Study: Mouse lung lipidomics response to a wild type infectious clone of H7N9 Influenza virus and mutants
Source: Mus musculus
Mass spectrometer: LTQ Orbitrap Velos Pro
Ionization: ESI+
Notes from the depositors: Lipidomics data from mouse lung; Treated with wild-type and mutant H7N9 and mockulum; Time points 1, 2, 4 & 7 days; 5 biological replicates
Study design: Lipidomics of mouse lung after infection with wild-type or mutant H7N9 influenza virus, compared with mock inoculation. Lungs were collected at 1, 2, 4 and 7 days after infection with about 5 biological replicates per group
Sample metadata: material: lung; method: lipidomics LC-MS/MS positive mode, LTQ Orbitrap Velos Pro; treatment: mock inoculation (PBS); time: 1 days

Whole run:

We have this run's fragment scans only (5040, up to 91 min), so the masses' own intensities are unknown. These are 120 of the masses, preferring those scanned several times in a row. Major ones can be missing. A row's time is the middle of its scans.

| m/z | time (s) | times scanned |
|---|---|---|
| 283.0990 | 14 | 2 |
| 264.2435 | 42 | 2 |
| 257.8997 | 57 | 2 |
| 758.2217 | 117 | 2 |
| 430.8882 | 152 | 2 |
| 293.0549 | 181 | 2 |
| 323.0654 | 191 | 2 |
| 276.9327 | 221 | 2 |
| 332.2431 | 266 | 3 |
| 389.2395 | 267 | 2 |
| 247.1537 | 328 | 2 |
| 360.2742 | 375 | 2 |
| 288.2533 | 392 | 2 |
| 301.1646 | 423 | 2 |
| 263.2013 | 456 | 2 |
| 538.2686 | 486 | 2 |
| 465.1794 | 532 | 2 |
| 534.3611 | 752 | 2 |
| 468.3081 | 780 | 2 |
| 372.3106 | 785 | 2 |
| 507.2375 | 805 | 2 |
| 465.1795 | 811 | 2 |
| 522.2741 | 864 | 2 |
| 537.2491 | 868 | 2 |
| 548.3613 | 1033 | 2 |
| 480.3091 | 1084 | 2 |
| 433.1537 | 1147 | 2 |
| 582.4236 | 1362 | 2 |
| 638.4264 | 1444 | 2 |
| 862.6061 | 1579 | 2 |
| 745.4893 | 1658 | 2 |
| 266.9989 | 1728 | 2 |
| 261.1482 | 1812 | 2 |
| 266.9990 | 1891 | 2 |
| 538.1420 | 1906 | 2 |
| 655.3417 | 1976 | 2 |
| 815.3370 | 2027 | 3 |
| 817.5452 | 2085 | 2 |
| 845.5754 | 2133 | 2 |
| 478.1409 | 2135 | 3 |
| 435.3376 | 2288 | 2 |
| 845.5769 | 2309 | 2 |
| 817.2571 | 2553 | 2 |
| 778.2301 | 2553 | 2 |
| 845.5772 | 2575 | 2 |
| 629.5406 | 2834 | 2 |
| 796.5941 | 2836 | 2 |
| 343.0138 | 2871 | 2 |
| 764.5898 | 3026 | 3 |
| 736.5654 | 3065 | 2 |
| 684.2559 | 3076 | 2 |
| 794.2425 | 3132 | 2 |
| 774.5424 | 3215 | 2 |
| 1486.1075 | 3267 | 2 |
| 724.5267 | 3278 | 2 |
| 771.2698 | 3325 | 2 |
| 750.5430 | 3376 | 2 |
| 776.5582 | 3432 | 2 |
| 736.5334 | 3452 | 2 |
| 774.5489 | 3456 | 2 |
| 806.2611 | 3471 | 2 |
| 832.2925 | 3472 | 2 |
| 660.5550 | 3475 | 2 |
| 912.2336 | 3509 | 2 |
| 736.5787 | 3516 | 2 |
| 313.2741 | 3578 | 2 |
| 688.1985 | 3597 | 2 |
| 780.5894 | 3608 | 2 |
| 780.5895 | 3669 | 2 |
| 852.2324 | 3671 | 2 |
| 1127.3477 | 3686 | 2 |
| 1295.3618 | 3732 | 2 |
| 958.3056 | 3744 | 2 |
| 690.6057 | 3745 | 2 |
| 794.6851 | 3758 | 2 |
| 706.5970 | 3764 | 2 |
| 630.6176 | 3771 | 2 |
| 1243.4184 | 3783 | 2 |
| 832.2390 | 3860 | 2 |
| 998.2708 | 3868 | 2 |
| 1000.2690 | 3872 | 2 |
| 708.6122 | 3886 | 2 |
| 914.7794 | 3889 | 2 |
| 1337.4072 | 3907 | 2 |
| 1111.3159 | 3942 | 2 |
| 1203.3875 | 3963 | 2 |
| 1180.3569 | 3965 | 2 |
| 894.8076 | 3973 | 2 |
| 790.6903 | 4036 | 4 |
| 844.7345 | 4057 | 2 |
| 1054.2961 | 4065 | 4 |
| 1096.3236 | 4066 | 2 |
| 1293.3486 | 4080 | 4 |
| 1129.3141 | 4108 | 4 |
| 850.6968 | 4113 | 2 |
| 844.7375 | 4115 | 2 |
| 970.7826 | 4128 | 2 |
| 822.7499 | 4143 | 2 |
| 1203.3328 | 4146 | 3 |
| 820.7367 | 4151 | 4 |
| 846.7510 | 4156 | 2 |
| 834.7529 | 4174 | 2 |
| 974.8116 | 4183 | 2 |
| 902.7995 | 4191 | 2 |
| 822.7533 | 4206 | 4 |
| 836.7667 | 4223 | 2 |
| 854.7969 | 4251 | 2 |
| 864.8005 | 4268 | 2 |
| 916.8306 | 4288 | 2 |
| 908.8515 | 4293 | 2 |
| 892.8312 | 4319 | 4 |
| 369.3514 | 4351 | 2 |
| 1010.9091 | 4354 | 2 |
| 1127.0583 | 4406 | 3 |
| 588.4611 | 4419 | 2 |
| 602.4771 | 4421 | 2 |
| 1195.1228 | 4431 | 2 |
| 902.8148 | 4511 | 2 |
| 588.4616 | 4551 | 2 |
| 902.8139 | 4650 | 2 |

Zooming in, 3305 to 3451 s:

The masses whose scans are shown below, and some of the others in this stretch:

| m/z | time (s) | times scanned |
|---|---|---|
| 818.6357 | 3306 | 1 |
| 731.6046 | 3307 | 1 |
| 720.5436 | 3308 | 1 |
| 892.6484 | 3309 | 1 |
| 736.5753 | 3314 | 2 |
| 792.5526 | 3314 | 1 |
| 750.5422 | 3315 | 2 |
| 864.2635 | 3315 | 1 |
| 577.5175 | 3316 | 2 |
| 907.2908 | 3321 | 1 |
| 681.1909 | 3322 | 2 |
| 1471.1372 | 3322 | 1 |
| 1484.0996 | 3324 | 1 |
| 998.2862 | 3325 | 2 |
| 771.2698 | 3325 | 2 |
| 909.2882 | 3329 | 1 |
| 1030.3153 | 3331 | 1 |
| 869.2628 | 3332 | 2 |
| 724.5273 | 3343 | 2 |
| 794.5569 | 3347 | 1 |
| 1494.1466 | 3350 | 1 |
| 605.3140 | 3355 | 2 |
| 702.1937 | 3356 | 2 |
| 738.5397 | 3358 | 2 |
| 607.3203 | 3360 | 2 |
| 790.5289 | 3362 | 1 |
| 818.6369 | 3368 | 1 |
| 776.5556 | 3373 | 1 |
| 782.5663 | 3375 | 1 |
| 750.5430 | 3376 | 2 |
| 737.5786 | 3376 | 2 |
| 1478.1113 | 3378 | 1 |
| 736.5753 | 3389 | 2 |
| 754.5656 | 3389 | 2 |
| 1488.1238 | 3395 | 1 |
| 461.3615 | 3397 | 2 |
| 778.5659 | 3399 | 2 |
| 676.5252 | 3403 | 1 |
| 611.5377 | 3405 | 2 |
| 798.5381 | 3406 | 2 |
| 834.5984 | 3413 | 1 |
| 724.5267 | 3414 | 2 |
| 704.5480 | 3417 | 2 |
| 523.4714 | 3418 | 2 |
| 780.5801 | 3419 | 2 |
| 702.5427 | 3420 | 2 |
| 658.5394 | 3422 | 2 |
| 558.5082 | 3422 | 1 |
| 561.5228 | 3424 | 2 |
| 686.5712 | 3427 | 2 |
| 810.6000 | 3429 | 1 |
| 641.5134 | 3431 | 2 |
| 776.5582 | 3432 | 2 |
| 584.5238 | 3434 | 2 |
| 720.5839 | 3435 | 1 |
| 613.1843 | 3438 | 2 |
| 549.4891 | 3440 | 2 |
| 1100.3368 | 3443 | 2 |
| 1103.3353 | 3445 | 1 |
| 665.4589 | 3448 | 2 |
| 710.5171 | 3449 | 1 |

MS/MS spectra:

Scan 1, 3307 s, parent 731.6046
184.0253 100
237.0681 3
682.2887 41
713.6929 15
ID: Ion formula probably C41H84N2O6P+. Estimated probability 0.82.

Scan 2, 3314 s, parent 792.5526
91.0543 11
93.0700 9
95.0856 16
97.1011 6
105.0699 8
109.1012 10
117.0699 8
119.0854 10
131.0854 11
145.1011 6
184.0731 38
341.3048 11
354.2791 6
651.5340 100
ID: Peaks explained: 184.0731 C5H15NO4P+, 131.0854 C10H11+, 95.0856 C7H11+. Ion formula C45H79NO8P+; adduct and structure open. Estimated probability 1.00. Class: Glycerophospholipids.

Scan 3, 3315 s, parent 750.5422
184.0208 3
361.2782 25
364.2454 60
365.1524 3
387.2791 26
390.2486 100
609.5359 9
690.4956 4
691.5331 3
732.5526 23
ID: Ion formula probably C43H77NO7P+. This scan alone may not settle the call.

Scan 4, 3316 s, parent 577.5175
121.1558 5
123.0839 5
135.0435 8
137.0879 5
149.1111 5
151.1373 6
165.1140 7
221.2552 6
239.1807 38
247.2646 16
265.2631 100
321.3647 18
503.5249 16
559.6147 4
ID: Ion formula C37H69O4+; adduct and structure open. This scan alone may not settle the call.

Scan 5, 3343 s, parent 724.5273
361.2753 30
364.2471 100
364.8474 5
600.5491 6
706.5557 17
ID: Peaks explained: 364.2471 C21H34NO4+, 361.2753 C23H37O3+. Ion formula probably C41H75NO7P+. Estimated probability 0.83. Class: Glycerophospholipids.

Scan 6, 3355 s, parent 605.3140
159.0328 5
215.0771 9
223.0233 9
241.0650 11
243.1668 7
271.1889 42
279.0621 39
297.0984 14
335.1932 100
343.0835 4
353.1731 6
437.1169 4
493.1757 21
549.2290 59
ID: Ion formula C33H51O6P2+; adduct and structure open. This scan alone may not settle the call.

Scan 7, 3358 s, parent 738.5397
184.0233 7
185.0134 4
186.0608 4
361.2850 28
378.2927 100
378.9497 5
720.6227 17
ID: Ion C42H77NO7P+, likely [M+H]+ of C42H76NO7P; structure open. Estimated probability 0.82. Class: Glycerophospholipids. This scan alone may not settle the call.

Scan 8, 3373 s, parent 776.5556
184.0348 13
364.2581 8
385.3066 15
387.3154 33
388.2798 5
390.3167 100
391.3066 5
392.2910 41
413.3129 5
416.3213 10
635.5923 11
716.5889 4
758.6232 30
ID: Ion formula C45H79NO7P+; adduct and structure open. Estimated probability 0.93. Class: Glycerophospholipids. This scan alone may not settle the call.

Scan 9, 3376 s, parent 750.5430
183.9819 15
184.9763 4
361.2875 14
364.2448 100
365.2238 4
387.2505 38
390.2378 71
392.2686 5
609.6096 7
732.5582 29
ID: Ion formula probably C43H77NO7P+. This scan alone may not settle the call.

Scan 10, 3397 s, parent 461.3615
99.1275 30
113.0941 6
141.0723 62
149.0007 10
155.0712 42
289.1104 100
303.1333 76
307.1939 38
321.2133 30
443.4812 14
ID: Ion formula C29H49O4+; adduct and structure open. This scan alone may not settle the call. Much of the strong signal is not assigned to this ion.

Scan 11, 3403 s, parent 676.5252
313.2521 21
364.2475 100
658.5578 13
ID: Tentatively the lipid PC O-29:1 (C37H74NO7P, [M+H]+). Estimated probability 0.58.

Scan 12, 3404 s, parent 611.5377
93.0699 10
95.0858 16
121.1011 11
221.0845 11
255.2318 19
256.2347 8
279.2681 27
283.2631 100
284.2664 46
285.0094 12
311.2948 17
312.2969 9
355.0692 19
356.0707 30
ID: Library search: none. No formula scored well. Small ions: 121.1011 C9H13+, 95.0858 C7H11+, 93.0699 C7H9+.

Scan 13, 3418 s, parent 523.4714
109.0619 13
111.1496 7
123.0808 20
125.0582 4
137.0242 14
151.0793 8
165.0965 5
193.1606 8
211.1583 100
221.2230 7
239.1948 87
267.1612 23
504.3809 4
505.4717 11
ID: Ion formula C33H63O4+; adduct and structure open. This scan alone may not settle the call.

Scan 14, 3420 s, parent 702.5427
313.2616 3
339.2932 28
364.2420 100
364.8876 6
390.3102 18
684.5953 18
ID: Ion formula C39H77NO7P+; adduct and structure open. This scan alone may not settle the call.

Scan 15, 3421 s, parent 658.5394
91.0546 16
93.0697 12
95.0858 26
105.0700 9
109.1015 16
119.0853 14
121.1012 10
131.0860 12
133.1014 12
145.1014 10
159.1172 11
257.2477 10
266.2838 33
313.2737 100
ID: Assigned ions: 313.2737 C19H37O3+, 266.2838 C18H36N+, 95.0858 C7H11+, 91.0546 C7H7+. Ion formula C41H72NO5+; adduct and structure open. Estimated probability 1.00. Class: Glycerolipids.

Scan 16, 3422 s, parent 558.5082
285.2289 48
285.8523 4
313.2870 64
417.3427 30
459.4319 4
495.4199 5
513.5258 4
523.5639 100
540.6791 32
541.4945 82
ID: Ion formula probably C33H68NO5+. This scan alone may not settle the call. Much of the strong signal is not assigned to this ion.

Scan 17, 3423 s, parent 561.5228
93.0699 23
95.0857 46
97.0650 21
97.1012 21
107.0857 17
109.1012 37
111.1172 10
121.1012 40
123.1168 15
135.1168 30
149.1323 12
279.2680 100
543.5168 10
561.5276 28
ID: Peaks explained: 279.2680 C19H35O+, 121.1012 C9H13+, 109.1012 C8H13+, 95.0857 C7H11+. Ion C37H69O3+, likely [M+H]+ of C37H68O3; structure open. Estimated probability 0.82.

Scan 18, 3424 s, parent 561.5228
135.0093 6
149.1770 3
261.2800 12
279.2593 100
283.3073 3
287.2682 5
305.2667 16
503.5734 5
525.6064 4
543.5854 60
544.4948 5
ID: Ion formula probably C37H69O3+. This scan alone may not settle the call. Much of the strong signal is not assigned to this ion.

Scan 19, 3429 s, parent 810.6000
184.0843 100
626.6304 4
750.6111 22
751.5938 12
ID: Ion formula probably C46H85NO8P+.

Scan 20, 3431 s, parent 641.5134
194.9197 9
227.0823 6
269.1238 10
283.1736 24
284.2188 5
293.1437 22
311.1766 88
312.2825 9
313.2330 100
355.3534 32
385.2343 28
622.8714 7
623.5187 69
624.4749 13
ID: Ion formula C41H69O5+; adduct and structure open. This scan alone may not settle the call. Much of the strong signal is not assigned to this ion.

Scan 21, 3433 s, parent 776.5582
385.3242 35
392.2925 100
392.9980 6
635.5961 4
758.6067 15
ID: Ion formula probably C45H79NO7P+. Estimated probability 0.73. Class: Glycerophospholipids.

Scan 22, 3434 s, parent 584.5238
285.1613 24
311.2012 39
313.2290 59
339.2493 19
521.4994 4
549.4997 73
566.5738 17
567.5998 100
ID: Ion formula probably C35H70NO5+. Much of the strong signal is not assigned to this ion.

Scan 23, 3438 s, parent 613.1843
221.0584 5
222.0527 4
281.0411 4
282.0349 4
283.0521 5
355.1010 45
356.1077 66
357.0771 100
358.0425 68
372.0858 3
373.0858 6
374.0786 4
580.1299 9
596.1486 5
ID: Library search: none. Formula candidates: C30H33N2O10S+ 0.18.

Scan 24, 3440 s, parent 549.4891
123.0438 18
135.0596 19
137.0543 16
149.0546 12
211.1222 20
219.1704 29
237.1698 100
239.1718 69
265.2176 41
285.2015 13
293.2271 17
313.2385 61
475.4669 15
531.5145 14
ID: Ion formula C35H65O4+; adduct and structure open. This scan alone may not settle the call.

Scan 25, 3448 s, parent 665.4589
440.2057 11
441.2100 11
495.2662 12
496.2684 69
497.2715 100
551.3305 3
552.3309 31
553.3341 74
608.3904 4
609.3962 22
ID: Ion formula probably C42H64O4P+. What was isolated is the M+2 isotope of that ion.

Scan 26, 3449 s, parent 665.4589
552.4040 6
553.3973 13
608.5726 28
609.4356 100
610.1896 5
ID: Ion formula probably C42H64O4P+. What was isolated is the M+2 isotope of that ion.

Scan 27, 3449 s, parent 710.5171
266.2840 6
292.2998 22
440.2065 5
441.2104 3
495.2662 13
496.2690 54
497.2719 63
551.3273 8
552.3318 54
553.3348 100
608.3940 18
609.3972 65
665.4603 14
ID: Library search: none. Formula candidates: C38H73NNaO9+ 0.15. Losses from the precursor: C2H7N to 665.4603.

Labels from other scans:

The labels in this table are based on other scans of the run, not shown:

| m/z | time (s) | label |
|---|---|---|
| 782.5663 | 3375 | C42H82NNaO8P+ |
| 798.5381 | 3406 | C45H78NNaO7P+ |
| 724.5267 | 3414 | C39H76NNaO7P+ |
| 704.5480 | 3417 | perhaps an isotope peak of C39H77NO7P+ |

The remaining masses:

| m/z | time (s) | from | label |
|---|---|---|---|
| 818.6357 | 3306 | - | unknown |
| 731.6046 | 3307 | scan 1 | tentatively C41H84N2O6P+ |
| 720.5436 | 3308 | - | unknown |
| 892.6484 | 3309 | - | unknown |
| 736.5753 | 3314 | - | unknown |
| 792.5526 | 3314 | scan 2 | C45H79NO8P+ |
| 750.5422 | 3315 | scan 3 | tentatively C43H77NO7P+ |
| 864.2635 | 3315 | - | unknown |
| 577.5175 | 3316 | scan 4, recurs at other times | probably C37H69O4+ (perhaps background, or a peak's tail) |
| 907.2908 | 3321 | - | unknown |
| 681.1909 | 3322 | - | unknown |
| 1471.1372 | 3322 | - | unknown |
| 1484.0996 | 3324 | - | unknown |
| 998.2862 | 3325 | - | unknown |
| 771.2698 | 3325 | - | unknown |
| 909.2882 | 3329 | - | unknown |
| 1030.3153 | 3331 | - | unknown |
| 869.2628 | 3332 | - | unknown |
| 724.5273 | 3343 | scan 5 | tentatively C41H75NO7P+ |
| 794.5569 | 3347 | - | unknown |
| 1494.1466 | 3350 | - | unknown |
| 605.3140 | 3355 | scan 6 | probably C33H51O6P2+ |
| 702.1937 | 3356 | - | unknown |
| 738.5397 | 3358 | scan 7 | probably C42H76NO7P [M+H]+ |
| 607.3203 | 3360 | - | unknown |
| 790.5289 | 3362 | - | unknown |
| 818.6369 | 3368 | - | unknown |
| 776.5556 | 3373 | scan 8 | probably C45H79NO7P+ |
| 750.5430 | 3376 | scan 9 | tentatively C43H77NO7P+ |
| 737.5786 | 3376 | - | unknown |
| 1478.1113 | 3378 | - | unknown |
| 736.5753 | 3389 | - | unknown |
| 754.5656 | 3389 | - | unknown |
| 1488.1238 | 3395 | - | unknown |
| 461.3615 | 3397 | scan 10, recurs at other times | probably C29H49O4+ (the spectrum may be mixed) (perhaps background, or a peak's tail) |
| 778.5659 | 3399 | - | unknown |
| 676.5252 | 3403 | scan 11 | tentatively PC O-29:1, C37H74NO7P [M+H]+ |
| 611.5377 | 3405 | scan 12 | unknown |
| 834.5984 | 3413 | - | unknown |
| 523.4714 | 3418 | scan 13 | probably C33H63O4+ |
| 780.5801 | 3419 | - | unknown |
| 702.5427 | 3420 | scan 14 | probably C39H77NO7P+ |
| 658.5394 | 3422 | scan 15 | C41H72NO5+ |
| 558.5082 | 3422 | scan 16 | tentatively C33H68NO5+ (the spectrum may be mixed) |
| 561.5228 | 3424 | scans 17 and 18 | probably C37H68O3 [M+H]+ |
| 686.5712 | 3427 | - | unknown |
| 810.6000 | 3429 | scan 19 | tentatively C46H85NO8P+ |
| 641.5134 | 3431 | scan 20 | probably C41H69O5+ (the spectrum may be mixed) |
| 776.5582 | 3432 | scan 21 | tentatively C45H79NO7P+ |
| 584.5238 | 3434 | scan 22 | tentatively C35H70NO5+ (the spectrum may be mixed) |
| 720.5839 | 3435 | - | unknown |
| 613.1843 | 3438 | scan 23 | unknown |
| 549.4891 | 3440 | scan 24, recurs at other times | probably C35H65O4+ (perhaps background, or a peak's tail) |
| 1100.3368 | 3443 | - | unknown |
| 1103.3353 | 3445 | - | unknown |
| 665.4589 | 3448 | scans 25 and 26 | perhaps an isotope peak of C42H64O4P+ |
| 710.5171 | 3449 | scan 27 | unknown |